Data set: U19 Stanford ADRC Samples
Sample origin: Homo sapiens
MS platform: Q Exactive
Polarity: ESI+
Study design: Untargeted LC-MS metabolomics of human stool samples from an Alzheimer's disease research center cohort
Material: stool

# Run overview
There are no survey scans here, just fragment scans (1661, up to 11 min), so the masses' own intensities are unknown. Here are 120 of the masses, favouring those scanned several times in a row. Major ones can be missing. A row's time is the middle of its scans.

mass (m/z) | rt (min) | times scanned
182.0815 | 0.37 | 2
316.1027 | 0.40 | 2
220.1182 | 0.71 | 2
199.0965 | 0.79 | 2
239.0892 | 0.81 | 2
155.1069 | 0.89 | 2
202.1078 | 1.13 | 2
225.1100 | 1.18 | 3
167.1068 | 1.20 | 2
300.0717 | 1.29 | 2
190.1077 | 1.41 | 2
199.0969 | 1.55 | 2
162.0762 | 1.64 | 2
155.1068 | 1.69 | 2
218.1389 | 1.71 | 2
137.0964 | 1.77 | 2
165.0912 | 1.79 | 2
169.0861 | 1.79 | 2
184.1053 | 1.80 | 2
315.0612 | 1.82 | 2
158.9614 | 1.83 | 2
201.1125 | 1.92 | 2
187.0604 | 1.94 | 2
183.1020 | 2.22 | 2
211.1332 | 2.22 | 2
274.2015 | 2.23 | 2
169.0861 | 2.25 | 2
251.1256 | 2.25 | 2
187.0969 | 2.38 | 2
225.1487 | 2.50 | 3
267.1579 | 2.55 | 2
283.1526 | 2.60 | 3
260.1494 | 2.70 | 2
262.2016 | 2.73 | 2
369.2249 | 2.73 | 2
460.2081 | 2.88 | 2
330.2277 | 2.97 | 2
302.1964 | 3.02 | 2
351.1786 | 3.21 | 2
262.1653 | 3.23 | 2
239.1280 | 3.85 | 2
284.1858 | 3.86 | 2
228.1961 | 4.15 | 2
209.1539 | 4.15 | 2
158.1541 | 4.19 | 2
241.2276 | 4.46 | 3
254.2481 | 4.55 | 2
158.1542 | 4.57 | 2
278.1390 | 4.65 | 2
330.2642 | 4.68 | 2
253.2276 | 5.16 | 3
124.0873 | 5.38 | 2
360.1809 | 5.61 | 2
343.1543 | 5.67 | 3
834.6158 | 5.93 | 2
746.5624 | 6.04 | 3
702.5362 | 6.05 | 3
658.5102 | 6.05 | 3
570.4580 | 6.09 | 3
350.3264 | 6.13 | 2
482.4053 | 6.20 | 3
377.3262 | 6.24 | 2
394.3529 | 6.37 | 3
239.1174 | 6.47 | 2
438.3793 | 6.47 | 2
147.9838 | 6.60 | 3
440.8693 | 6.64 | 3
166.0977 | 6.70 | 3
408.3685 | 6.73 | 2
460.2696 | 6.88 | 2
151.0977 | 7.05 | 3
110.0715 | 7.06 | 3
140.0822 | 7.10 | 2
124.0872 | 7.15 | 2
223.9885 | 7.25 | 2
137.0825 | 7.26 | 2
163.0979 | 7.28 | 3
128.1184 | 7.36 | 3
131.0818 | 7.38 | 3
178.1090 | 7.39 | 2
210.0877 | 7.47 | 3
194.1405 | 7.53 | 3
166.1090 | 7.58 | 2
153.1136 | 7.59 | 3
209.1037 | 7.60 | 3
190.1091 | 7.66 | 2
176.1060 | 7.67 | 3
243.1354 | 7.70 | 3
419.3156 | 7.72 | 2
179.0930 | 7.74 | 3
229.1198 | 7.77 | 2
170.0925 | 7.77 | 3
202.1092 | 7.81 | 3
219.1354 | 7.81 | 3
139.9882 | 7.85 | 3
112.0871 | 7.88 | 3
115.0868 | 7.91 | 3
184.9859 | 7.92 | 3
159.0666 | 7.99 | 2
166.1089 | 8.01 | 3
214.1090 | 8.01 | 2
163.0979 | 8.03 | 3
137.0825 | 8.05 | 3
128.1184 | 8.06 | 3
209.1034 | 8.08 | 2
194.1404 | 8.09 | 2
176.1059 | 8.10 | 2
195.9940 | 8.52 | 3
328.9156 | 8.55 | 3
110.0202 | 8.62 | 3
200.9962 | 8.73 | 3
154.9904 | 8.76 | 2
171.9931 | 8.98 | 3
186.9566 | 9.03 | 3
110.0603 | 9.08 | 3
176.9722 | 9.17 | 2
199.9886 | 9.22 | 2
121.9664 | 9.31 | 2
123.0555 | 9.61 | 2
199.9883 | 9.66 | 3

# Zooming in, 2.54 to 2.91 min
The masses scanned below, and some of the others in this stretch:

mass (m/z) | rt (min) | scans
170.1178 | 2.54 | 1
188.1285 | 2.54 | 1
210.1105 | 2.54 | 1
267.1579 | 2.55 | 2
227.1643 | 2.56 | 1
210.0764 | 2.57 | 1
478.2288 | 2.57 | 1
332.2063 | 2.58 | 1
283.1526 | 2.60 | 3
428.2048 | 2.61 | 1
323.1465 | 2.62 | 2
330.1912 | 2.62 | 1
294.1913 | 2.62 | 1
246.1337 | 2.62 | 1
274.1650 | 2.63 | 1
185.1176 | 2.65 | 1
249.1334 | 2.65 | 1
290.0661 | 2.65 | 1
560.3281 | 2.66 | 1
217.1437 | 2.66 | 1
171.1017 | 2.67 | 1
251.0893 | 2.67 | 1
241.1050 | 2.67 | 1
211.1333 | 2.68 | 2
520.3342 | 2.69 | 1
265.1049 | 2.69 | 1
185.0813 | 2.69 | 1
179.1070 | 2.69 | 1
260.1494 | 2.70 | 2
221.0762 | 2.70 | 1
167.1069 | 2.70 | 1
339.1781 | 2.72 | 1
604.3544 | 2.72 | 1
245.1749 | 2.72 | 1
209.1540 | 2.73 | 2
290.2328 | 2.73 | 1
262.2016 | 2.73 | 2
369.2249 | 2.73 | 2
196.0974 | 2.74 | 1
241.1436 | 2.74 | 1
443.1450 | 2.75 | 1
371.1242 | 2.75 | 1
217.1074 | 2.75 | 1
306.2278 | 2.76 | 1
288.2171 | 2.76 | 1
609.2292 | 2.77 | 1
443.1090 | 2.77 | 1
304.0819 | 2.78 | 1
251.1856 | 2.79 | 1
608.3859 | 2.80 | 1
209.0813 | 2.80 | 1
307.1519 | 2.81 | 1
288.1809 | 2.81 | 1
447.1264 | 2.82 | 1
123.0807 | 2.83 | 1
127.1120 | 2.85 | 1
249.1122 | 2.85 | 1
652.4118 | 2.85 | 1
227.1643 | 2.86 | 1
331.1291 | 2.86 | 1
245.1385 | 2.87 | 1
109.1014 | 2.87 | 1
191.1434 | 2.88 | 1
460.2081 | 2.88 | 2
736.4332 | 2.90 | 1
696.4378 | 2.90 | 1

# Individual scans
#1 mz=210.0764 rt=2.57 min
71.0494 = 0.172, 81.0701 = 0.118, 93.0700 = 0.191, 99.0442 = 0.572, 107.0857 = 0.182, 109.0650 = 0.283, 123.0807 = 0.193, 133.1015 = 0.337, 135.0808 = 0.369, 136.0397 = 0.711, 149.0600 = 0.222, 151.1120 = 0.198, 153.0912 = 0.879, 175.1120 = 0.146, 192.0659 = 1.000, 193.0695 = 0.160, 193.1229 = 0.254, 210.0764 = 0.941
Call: Composition C10H12NO4+; not identified further. (p = 0.92).
Peak assignments: m/z 210.0764 C10H12NO4+ (precursor); m/z 192.0659 C10H10NO3+ (loss of H2O); m/z 149.0600 C9H9O2+ (loss of CH3NO2); m/z 136.0397 C7H6NO2+ (loss of C3H6O2); m/z 135.0808 C9H11O+ (loss of CHNO3); m/z 123.0807 C8H11O+ (loss of C2HNO3); m/z 109.0650 C7H9O+; m/z 107.0857 C8H11+; m/z 99.0442 C5H7O2+; m/z 93.0700 C7H9+; m/z 81.0701 C6H9+; m/z 71.0494 C4H7O+

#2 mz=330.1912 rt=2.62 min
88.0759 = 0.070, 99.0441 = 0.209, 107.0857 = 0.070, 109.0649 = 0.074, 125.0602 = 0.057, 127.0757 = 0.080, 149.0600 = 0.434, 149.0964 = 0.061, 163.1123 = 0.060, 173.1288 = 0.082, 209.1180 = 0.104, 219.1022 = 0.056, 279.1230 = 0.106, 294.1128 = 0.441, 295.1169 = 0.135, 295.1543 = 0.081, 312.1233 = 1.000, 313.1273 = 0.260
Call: Best ion formula, uncertain: C16H28NO6+. This scan alone may not settle the call. Much of the strong signal is not assigned to this ion.

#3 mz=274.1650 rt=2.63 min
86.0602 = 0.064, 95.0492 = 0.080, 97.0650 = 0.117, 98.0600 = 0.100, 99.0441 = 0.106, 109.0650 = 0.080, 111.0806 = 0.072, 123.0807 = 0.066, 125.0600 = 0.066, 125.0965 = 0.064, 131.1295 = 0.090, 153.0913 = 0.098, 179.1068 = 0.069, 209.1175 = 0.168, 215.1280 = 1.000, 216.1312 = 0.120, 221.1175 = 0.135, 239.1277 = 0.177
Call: Likely formula C13H20O5 ([M+NH4]+, ion C13H24NO5+). (p = 0.94).
Peak assignments: m/z 239.1277 C13H19O4+ (loss of H2O + NH3); m/z 221.1175 C13H17O3+ (loss of 2 H2O + NH3); m/z 215.1280 C11H19O4+ (loss of C2H5NO); m/z 209.1175 C12H17O3+; m/z 179.1068 C11H15O2+; m/z 153.0913 C9H13O2+; m/z 125.0965 C8H13O+; m/z 125.0600 C7H9O2+; m/z 123.0807 C8H11O+; m/z 111.0806 C7H11O+; m/z 109.0650 C7H9O+; m/z 99.0441 C5H7O2+; m/z 97.0650 C6H9O+; m/z 95.0492 C6H7O+

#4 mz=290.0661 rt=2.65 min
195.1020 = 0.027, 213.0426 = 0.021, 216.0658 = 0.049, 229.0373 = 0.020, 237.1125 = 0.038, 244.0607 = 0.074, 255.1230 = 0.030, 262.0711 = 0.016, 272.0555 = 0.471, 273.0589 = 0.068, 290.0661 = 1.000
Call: Likely formula C14H11NO6 ([M+H]+, ion C14H12NO6+). (p = 0.89).
Peak assignments: m/z 290.0661 C14H12NO6+ (precursor); m/z 272.0555 C14H10NO5+ (loss of H2O); m/z 244.0607 C13H10NO4+ (loss of CH2O2); m/z 216.0658 C12H10NO3+ (loss of C2H2O3)

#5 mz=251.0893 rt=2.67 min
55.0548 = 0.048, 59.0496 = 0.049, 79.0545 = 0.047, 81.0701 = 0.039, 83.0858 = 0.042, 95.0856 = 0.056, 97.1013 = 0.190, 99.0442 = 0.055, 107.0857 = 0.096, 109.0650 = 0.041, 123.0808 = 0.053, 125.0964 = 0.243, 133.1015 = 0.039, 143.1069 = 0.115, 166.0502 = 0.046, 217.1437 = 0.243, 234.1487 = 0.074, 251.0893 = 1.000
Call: Likely formula C11H16O5 ([M+Na]+, ion C11H16NaO5+). (p = 0.93).
Peak assignments: m/z 251.0893 C11H16NaO5+ (precursor); m/z 143.1069 C8H15O2+; m/z 133.1015 C10H13+; m/z 125.0964 C8H13O+; m/z 123.0808 C8H11O+; m/z 109.0650 C7H9O+; m/z 107.0857 C8H11+; m/z 99.0442 C5H7O2+; m/z 97.1013 C7H13+; m/z 95.0856 C7H11+; m/z 83.0858 C6H11+; m/z 81.0701 C6H9+; m/z 79.0545 C6H7+; m/z 59.0496 C3H7O+; m/z 55.0548 C4H7+

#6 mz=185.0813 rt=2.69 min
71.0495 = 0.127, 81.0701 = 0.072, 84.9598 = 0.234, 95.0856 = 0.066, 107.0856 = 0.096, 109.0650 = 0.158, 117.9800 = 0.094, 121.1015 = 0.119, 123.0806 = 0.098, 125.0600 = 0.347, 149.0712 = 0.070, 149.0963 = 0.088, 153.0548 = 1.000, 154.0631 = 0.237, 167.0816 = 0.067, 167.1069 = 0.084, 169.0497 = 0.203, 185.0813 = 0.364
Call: Likely formula C9H12O4 ([M+H]+, ion C9H13O4+). (p = 0.74).
Peak assignments: m/z 185.0813 C9H13O4+ (precursor); m/z 169.0497 C8H9O4+ (loss of CH4); m/z 154.0631 C8H10O3+•; m/z 153.0548 C8H9O3+ (loss of CH4O); m/z 125.0600 C7H9O2+ (loss of C2H4O2); m/z 123.0806 C8H11O+ (loss of CH2O3); m/z 109.0650 C7H9O+ (loss of C2H4O3); m/z 107.0856 C8H11+ (loss of CH2O4); m/z 95.0856 C7H11+ (loss of C2H2O4); m/z 81.0701 C6H9+; m/z 71.0495 C4H7O+

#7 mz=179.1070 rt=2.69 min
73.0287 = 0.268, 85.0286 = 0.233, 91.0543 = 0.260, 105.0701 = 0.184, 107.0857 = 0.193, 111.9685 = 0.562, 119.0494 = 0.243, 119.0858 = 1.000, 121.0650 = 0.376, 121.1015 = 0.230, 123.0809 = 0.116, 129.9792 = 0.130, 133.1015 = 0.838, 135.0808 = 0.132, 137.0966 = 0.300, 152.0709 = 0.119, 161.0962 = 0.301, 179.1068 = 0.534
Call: Likely formula C11H14O2 ([M+H]+, ion C11H15O2+). (p = 0.79).
Peak assignments: m/z 179.1068 C11H15O2+ (precursor); m/z 161.0962 C11H13O+ (loss of H2O); m/z 137.0966 C9H13O+ (loss of C2H2O); m/z 135.0808 C9H11O+ (loss of C2H4O); m/z 133.1015 C10H13+ (loss of CH2O2); m/z 123.0809 C8H11O+ (loss of C3H4O); m/z 121.1015 C9H13+ (loss of C2H2O2); m/z 121.0650 C8H9O+ (loss of C3H6O); m/z 119.0858 C9H11+ (loss of C2H4O2); m/z 119.0494 C8H7O+ (loss of C3H8O); m/z 107.0857 C8H11+ (loss of C3H4O2); m/z 105.0701 C8H9+ (loss of C3H6O2); m/z 91.0543 C7H7+ (loss of C4H8O2); m/z 85.0286 C4H5O2+ (loss of C7H10); m/z 73.0287 C3H5O2+

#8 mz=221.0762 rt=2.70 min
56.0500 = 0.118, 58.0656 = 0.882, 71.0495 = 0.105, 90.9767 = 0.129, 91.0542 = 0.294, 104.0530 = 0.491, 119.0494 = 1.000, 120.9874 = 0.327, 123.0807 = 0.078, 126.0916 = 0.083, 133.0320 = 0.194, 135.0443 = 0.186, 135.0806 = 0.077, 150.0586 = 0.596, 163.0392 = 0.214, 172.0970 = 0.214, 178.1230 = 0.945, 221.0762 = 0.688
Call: Fragments with one fitting formula: 135.0806 C9H11O+, 91.0542 C7H7+, 58.0656 C3H8N+, 56.0500 C3H6N+. Often a marker: 91.0542 (benzyl or tropylium); isomers are possible.

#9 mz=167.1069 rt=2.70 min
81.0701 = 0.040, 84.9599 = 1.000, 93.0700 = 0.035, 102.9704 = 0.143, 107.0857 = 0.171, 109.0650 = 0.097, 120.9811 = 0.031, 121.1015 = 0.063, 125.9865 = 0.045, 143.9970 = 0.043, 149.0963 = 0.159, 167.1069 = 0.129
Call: Likely formula C10H14O2 ([M+H]+, ion C10H15O2+). Much of the strong signal is not assigned to this ion.

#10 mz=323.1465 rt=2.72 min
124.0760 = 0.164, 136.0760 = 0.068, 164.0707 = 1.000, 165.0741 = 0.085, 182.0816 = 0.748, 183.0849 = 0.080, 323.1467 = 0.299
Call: Best ion formula, uncertain: C15H24NaO6+. Another ion of the same compound would help confirm this. Much of the strong signal is not assigned to this ion.

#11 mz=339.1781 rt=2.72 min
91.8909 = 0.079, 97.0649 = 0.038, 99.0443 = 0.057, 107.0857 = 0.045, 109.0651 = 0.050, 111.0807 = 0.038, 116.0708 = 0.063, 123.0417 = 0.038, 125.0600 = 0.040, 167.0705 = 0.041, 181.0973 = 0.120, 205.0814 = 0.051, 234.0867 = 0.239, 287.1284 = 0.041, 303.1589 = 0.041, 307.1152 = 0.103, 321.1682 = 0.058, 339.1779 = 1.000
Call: Mass differences fit H2O to 321.1682. Fragments with one fitting formula: 125.0600 C7H9O2+, 116.0708 C5H10NO2+, 111.0807 C7H11O+, 109.0651 C7H9O+, 107.0857 C8H11+, 99.0443 C5H7O2+, 97.0649 C6H9O+.

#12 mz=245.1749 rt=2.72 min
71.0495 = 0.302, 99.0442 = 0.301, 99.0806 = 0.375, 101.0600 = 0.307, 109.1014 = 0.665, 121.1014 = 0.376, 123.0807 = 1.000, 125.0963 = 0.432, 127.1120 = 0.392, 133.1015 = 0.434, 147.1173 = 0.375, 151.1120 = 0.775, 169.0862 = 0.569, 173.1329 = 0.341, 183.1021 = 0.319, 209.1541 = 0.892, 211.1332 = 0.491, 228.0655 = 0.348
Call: Mass differences fit 2 H2O to 209.1541. Fragments with one fitting formula: 127.1120 C8H15O+, 125.0963 C8H13O+, 109.1014 C8H13+, 101.0600 C5H9O2+, 99.0806 C6H11O+, 99.0442 C5H7O2+, 71.0495 C4H7O+.

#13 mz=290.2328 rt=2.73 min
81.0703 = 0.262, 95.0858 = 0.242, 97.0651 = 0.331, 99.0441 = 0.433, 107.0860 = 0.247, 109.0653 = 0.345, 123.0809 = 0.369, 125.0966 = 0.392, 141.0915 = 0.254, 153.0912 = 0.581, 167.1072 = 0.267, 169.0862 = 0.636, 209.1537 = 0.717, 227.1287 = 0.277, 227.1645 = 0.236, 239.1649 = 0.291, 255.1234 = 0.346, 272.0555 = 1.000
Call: Likely formula C15H28O4 ([M+NH4]+, ion C15H32NO4+). (p = 0.77).
Peak assignments: m/z 227.1645 C13H23O3+; m/z 209.1537 C13H21O2+; m/z 153.0912 C9H13O2+; m/z 141.0915 C8H13O2+; m/z 125.0966 C8H13O+; m/z 123.0809 C8H11O+; m/z 109.0653 C7H9O+; m/z 107.0860 C8H11+; m/z 99.0441 C5H7O2+; m/z 97.0651 C6H9O+; m/z 95.0858 C7H11+; m/z 81.0703 C6H9+

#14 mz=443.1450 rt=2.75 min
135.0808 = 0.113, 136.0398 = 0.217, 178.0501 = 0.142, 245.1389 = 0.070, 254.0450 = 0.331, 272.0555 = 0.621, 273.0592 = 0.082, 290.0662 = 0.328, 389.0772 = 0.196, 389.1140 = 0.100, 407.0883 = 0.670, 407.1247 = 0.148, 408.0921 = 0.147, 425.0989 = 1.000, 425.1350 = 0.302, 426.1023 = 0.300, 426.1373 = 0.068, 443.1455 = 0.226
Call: Mass differences fit H2O to 425.1350, 2 H2O to 407.1247. Fragments with one fitting formula: 135.0808 C9H11O+.

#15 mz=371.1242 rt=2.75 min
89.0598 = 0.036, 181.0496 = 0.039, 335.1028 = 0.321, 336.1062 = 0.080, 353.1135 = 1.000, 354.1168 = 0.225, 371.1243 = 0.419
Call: Precursor ion composition C19H19N2O6+; no structure assigned.
Peak assignments: m/z 371.1243 C19H19N2O6+ (precursor); m/z 353.1135 C19H17N2O5+ (loss of H2O); m/z 335.1028 C19H15N2O4+ (loss of 2 H2O)

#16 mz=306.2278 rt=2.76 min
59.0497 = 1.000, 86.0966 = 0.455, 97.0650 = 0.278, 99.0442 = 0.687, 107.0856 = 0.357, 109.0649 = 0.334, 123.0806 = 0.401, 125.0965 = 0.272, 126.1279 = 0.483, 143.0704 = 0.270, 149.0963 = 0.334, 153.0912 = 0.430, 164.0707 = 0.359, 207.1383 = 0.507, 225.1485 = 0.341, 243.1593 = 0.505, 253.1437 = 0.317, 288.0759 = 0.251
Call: Best ion formula, uncertain: C15H32NO5+. This scan alone may not settle the call. (p = 0.76).
Peak assignments: m/z 243.1593 C13H23O4+; m/z 225.1485 C13H21O3+; m/z 207.1383 C13H19O2+; m/z 153.0912 C9H13O2+; m/z 149.0963 C10H13O+; m/z 143.0704 C7H11O3+; m/z 125.0965 C8H13O+; m/z 123.0806 C8H11O+; m/z 109.0649 C7H9O+; m/z 107.0856 C8H11+; m/z 99.0442 C5H7O2+; m/z 97.0650 C6H9O+; m/z 59.0497 C3H7O+

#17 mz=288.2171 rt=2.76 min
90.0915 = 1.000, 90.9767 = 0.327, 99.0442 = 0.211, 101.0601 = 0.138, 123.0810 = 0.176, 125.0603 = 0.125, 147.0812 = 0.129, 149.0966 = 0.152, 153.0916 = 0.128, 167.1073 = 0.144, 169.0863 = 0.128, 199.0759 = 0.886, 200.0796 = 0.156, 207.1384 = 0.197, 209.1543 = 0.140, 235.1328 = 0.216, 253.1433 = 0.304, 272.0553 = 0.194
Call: Best ion formula, uncertain: C15H30NO4+. (p = 0.87).
Peak assignments: m/z 209.1543 C13H21O2+; m/z 207.1384 C13H19O2+; m/z 153.0916 C9H13O2+; m/z 149.0966 C10H13O+; m/z 147.0812 C10H11O+; m/z 125.0603 C7H9O2+; m/z 123.0810 C8H11O+; m/z 101.0601 C5H9O2+; m/z 99.0442 C5H7O2+

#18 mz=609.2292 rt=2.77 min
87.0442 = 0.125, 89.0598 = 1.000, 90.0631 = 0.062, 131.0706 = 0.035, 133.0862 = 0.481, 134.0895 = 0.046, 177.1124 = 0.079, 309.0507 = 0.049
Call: Fragments with one fitting formula: 133.0862 C6H13O3+, 89.0598 C4H9O2+, 87.0442 C4H7O2+. Often a marker: 133.0862 (polyethylene glycol unit), 89.0598 (polyethylene glycol unit); isomers are possible. Ranked ion formulas (unconfirmed): C28H37N2O13+, score 0.43.

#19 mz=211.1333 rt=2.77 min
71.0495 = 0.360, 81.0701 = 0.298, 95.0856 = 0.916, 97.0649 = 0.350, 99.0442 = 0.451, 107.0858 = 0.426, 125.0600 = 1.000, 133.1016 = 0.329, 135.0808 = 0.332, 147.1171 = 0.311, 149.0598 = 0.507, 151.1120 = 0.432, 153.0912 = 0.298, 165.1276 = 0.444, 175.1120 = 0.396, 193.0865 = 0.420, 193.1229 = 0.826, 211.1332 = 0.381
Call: Mass differences fit H2O to 193.1229, 2 H2O to 175.1120, CH2O2 to 165.1276, C2H4O2 to 151.1120. Fragments with one fitting formula: 165.1276 C11H17O+, 151.1120 C10H15O+, 147.1171 C11H15+, 135.0808 C9H11O+, 133.1016 C10H13+, 125.0600 C7H9O2+, 107.0858 C8H11+, 99.0442 C5H7O2+, 97.0649 C6H9O+, 95.0856 C7H11+, 81.0701 C6H9+, 71.0495 C4H7O+.

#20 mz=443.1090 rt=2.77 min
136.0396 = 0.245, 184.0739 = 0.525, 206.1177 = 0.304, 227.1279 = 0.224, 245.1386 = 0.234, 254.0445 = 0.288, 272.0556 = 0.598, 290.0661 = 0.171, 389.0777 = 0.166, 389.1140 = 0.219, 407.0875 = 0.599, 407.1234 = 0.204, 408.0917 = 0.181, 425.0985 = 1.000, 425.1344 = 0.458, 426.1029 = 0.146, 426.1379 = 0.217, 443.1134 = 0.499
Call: Mass differences fit H2O to 425.0985, 2 H2O to 407.0875, 3 H2O to 389.0777. Ranked ion formulas (unconfirmed): C21H19N2O9+, score 0.61; C19H21F2N2O6S+, score 0.20; C18H20FN2O10+, score 0.18. Assuming C21H19N2O9+: fragment formulas: 425.0985 C21H17N2O8+, 407.0875 C21H15N2O7+, 389.0777 C21H13N2O6+, 290.0661 C14H12NO6+, 272.0556 C14H10NO5+, 254.0445 C14H8NO4+, 136.0396 C7H6NO2+.

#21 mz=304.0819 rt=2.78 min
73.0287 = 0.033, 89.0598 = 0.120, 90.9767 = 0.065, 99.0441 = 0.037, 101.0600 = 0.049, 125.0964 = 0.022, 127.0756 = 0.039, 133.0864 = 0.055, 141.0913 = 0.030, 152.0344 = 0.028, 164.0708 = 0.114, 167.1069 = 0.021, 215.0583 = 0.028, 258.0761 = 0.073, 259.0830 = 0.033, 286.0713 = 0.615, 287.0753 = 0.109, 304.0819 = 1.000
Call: Likely formula C15H13NO6 ([M+H]+, ion C15H14NO6+). (p = 0.84).
Peak assignments: m/z 304.0819 C15H14NO6+ (precursor); m/z 286.0713 C15H12NO5+ (loss of H2O); m/z 258.0761 C14H12NO4+ (loss of CH2O2); m/z 164.0708 C9H10NO2+; m/z 152.0344 C7H6NO3+; m/z 101.0600 C5H9O2+; m/z 99.0441 C5H7O2+; m/z 73.0287 C3H5O2+

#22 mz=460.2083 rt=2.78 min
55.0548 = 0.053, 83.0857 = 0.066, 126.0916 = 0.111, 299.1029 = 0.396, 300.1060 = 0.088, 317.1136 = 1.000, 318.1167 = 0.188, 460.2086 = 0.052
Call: Best ion formula, uncertain: C23H30N3O7+. (p = 0.73).
Peak assignments: m/z 460.2086 C23H30N3O7+ (precursor); m/z 317.1136 C16H17N2O5+; m/z 299.1029 C16H15N2O4+; m/z 126.0916 C7H12NO+; m/z 83.0857 C6H11+; m/z 55.0548 C4H7+

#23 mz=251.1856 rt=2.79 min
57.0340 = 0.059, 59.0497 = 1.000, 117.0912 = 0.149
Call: Tentatively Tetrapropylene glycol, CC(O)COC(C)COC(C)COC(C)CO (C12H26O5, [M+H]+). (p = 0.53).
Peak assignments: m/z 117.0912 C6H13O2+; m/z 59.0497 C3H7O+; m/z 57.0340 C3H5O+
Structure candidates for C12H26O5 [M+H]+, most likely first: Tetrapropylene glycol, CC(O)COC(C)COC(C)COC(C)CO: 53%; CC(O)COCC(C)OC(C)COCC(C)O: 7%; 1-[2-[2-(2-hydroxypropoxy)propoxy]propoxy]propan-2-ol, CC(O)COCC(C)OCC(C)OCC(C)O: 6%; 3-[3-[3-(3-hydroxypropoxy)propoxy]propoxy]propan-1-ol, OCCCOCCCOCCCOCCCO: 4%; not listed: 30%

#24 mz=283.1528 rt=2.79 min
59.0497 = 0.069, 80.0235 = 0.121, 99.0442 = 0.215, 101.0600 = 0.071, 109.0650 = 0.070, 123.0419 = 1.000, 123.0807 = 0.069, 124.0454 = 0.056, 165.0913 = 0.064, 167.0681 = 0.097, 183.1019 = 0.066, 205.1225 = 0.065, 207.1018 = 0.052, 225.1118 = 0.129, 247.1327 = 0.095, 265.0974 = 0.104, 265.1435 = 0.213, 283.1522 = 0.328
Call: Best ion formula, uncertain: C15H23O5+. Another ion of the same compound would help confirm this. Much of the strong signal is not assigned to this ion.

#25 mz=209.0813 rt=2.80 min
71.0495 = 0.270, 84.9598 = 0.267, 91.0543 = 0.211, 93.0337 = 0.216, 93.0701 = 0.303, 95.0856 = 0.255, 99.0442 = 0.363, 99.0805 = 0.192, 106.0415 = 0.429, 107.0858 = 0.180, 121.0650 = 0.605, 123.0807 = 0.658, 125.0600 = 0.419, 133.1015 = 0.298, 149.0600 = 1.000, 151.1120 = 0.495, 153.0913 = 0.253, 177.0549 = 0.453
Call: Composition C11H13O4+; not identified further. (p = 1.00).
Peak assignments: m/z 177.0549 C10H9O3+ (loss of CH4O); m/z 153.0913 C9H13O2+ (loss of C2O2); m/z 149.0600 C9H9O2+ (loss of C2H4O2); m/z 125.0600 C7H9O2+ (loss of C4H4O2); m/z 123.0807 C8H11O+ (loss of C3H2O3); m/z 121.0650 C8H9O+ (loss of C3H4O3); m/z 107.0858 C8H11+; m/z 106.0415 C7H6O+•; m/z 99.0442 C5H7O2+; m/z 95.0856 C7H11+; m/z 93.0701 C7H9+; m/z 93.0337 C6H5O+; m/z 91.0543 C7H7+; m/z 71.0495 C4H7O+

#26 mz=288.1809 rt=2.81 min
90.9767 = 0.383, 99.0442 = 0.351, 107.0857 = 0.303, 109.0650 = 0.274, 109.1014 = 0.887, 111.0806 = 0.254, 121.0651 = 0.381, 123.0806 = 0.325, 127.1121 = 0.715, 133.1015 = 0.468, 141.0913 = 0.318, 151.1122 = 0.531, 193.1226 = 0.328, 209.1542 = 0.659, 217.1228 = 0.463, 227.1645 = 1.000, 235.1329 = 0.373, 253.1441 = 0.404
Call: Likely formula C14H22O5 ([M+NH4]+, ion C14H26NO5+). (p = 0.75).
Peak assignments: m/z 253.1441 C14H21O4+ (loss of H2O + NH3); m/z 235.1329 C14H19O3+ (loss of 2 H2O + NH3); m/z 227.1645 C13H23O3+ (loss of CH3NO2); m/z 217.1228 C14H17O2+; m/z 209.1542 C13H21O2+ (loss of CH5NO3); m/z 193.1226 C12H17O2+; m/z 151.1122 C10H15O+; m/z 141.0913 C8H13O2+; m/z 133.1015 C10H13+; m/z 127.1121 C8H15O+; m/z 123.0806 C8H11O+; m/z 121.0651 C8H9O+; m/z 111.0806 C7H11O+; m/z 109.1014 C8H13+; m/z 109.0650 C7H9O+; m/z 107.0857 C8H11+; m/z 99.0442 C5H7O2+

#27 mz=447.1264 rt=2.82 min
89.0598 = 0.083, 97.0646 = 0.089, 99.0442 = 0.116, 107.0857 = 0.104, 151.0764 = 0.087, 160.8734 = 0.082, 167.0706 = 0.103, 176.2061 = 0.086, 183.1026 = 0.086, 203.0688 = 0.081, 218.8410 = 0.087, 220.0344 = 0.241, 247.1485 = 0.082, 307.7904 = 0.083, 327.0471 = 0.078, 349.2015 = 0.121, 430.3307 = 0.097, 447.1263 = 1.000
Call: Best ion formula, uncertain: C20H24NaO10+. (p = 0.83).
Peak assignments: m/z 447.1263 C20H24NaO10+ (precursor); m/z 327.0471 C15H12NaO7+; m/z 220.0344 C9H9NaO5+•; m/z 203.0688 C10H12NaO3+; m/z 183.1026 C10H15O3+; m/z 167.0706 C9H11O3+; m/z 151.0764 C9H11O2+; m/z 107.0857 C8H11+; m/z 99.0442 C5H7O2+; m/z 97.0646 C6H9O+; m/z 89.0598 C4H9O2+

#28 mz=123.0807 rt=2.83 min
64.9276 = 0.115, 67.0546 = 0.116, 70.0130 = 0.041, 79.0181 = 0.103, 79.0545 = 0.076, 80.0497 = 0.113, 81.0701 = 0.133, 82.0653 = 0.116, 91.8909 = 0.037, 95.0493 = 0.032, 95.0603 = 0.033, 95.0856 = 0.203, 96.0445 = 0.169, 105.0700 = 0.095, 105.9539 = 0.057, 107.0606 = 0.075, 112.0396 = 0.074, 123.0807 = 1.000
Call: Composition C8H11O+; not identified further.

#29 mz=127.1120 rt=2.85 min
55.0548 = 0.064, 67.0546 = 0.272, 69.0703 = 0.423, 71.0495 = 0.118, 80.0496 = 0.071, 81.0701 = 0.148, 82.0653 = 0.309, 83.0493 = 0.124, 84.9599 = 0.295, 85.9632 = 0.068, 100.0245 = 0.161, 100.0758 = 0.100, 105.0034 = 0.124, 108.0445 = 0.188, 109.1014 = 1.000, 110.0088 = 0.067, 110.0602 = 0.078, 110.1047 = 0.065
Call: Likely formula C8H14O ([M+H]+, ion C8H15O+). (p = 0.80).
Peak assignments: m/z 109.1014 C8H13+ (loss of H2O); m/z 83.0493 C5H7O+ (loss of C3H8); m/z 81.0701 C6H9+ (loss of C2H6O); m/z 71.0495 C4H7O+ (loss of C4H8); m/z 69.0703 C5H9+ (loss of C3H6O); m/z 67.0546 C5H7+ (loss of C3H8O); m/z 55.0548 C4H7+ (loss of C4H8O)
Structure candidates for C8H14O [M+H]+, most likely first: sulcatone, CC(=O)CCC=C(C)C: 8%; 5-Octen-2-one, CCC=CCCC(C)=O: 8%; 5-Methyl-5-hepten-2-one, CC=C(C)CCC(C)=O: 5%; not listed: 79%

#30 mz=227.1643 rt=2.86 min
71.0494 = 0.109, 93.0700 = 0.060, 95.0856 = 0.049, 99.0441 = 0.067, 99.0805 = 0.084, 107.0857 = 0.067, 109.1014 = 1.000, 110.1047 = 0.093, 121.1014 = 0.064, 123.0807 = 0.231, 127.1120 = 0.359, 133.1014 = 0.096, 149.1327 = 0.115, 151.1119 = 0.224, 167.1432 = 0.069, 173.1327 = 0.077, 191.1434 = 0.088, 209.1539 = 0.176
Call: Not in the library, but it fragments like 6-[(2Z)-pent-2-en-1-yl]oxan-2-one (CCC=CCC1CCCC(=O)O1) offset by +58.0419 = +C3H6O. Ion C13H23O3+, neutral C13H22O3. The scaffold is a hypothesis.
Peak assignments: m/z 209.1539 C13H21O2+ (loss of H2O); m/z 191.1434 C13H19O+ (loss of 2 H2O); m/z 167.1432 C11H19O+ (loss of C2H4O2); m/z 151.1119 C10H15O+ (loss of C3H8O2); m/z 133.1014 C10H13+; m/z 127.1120 C8H15O+; m/z 123.0807 C8H11O+; m/z 109.1014 C8H13+; m/z 107.0857 C8H11+; m/z 99.0441 C5H7O2+; m/z 95.0856 C7H11+; m/z 93.0700 C7H9+; m/z 71.0494 C4H7O+

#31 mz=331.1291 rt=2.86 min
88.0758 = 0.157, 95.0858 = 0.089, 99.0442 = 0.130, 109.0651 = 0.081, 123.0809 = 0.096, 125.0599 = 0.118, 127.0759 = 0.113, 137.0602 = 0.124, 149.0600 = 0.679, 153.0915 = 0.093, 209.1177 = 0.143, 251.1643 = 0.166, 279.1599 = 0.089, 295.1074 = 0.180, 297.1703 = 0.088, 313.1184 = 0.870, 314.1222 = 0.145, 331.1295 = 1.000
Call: Best ion formula, uncertain: C17H19N2O5+. (p = 0.60).
Peak assignments: m/z 331.1295 C17H19N2O5+ (precursor); m/z 313.1184 C17H17N2O4+ (loss of H2O); m/z 295.1074 C17H15N2O3+ (loss of 2 H2O); m/z 153.0915 C9H13O2+; m/z 149.0600 C9H9O2+; m/z 137.0602 C8H9O2+; m/z 127.0759 C7H11O2+; m/z 125.0599 C7H9O2+; m/z 123.0809 C8H11O+; m/z 109.0651 C7H9O+; m/z 99.0442 C5H7O2+; m/z 95.0858 C7H11+; m/z 88.0758 C4H10NO+

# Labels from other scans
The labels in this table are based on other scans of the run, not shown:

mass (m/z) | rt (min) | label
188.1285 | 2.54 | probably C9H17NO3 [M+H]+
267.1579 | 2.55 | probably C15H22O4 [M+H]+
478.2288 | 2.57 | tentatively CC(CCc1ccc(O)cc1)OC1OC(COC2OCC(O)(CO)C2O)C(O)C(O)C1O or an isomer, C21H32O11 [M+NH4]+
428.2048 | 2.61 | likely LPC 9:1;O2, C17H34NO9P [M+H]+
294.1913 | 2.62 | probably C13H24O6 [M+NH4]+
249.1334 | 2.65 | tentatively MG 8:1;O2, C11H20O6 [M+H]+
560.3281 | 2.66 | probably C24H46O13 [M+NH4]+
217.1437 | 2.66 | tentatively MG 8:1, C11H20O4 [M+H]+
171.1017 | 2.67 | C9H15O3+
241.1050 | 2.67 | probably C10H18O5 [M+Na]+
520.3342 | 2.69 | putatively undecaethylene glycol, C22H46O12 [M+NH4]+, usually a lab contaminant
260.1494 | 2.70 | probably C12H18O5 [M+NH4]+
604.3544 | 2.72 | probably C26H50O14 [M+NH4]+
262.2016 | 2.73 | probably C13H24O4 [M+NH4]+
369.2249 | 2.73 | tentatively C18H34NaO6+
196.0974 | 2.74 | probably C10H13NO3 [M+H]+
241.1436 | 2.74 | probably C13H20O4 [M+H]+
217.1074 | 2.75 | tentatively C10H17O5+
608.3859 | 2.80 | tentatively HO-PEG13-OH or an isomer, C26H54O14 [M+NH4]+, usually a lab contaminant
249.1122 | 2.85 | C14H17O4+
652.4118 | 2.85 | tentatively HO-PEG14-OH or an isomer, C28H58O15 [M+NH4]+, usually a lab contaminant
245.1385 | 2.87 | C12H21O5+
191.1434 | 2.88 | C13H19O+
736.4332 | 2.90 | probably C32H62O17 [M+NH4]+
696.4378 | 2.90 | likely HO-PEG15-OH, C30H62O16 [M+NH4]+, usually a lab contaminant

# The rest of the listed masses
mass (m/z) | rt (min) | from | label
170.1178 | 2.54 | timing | probably [M+H-H2O]+ of the molecule that gives 188.1285 (C9H17NO3)
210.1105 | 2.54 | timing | probably [M+Na]+ of the molecule that gives 188.1285 (C9H17NO3)
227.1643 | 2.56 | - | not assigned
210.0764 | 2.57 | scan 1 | C10H12NO4+
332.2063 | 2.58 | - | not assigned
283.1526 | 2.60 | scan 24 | tentatively C15H23O5+ (the spectrum may be mixed)
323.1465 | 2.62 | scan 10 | tentatively C15H24NaO6+ (the spectrum may be mixed)
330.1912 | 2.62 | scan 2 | tentatively C16H28NO6+ (the spectrum may be mixed)
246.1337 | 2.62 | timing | probably [M+NH4]+ of the molecule that gives 251.0893 (C11H16O5)
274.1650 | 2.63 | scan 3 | probably C13H20O5 [M+NH4]+
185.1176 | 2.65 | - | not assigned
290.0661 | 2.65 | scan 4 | probably C14H11NO6 [M+H]+
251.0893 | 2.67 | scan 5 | probably C11H16O5 [M+Na]+
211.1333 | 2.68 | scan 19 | not assigned
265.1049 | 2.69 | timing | probably [M+Na]+ of the molecule that gives 260.1494 (C12H18O5)
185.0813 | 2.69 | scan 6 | probably C9H12O4 [M+H]+
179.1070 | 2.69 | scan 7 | probably C11H14O2 [M+H]+
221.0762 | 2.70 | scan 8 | not assigned
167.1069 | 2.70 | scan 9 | probably C10H14O2 [M+H]+ (the spectrum may be mixed)
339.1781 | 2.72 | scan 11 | not assigned
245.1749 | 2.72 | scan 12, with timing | probably [M+H]+ of the molecule that gives 262.2016 (C13H24O4)
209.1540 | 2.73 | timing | probably [M+H-2H2O]+ of the molecule that gives 262.2016 (C13H24O4)
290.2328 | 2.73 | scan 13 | probably C15H28O4 [M+NH4]+
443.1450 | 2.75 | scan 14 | not assigned
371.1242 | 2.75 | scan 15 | C19H19N2O6+
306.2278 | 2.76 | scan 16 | tentatively C15H32NO5+
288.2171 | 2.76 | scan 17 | tentatively C15H30NO4+
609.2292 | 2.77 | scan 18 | not assigned
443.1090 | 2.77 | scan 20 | not assigned
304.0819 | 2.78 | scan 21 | probably C15H13NO6 [M+H]+
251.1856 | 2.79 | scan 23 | tentatively Tetrapropylene glycol, C12H26O5 [M+H]+, usually a lab contaminant
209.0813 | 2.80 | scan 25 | C11H13O4+
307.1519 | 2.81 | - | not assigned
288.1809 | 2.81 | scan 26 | probably C14H22O5 [M+NH4]+
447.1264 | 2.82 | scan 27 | tentatively C20H24NaO10+
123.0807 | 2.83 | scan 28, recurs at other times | probably C8H11O+ (perhaps background, or a peak's tail)
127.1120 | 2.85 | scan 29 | probably C8H14O [M+H]+
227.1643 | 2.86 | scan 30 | C13H23O3+
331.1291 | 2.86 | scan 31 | tentatively C17H19N2O5+
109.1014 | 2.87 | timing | probably [M+H-H2O]+ of the molecule that gives 127.1120 (C8H14O)
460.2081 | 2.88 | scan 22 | tentatively C23H30N3O7+

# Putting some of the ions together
- At 2.54 min, 3 masses probably come from one molecule, C9H17NO3: 188.1285 [M+H]+, 210.1105 [M+Na]+ and 170.1178 [M+H-H2O]+.
- At 2.67 min, 2 masses probably come from one molecule, C11H16O5: 251.0893 [M+Na]+ and 246.1337 [M+NH4]+.
- At 2.70 min, 2 masses probably come from one molecule, C12H18O5: 260.1494 [M+NH4]+ and 265.1049 [M+Na]+.
- At 2.73 min, 3 masses probably come from one molecule, C13H24O4: 262.2016 [M+NH4]+, 245.1749 [M+H]+ and 209.1540 [M+H-2H2O]+.
- At 2.85 min, 2 masses probably come from one molecule, C8H14O: 127.1120 [M+H]+ and 109.1014 [M+H-H2O]+.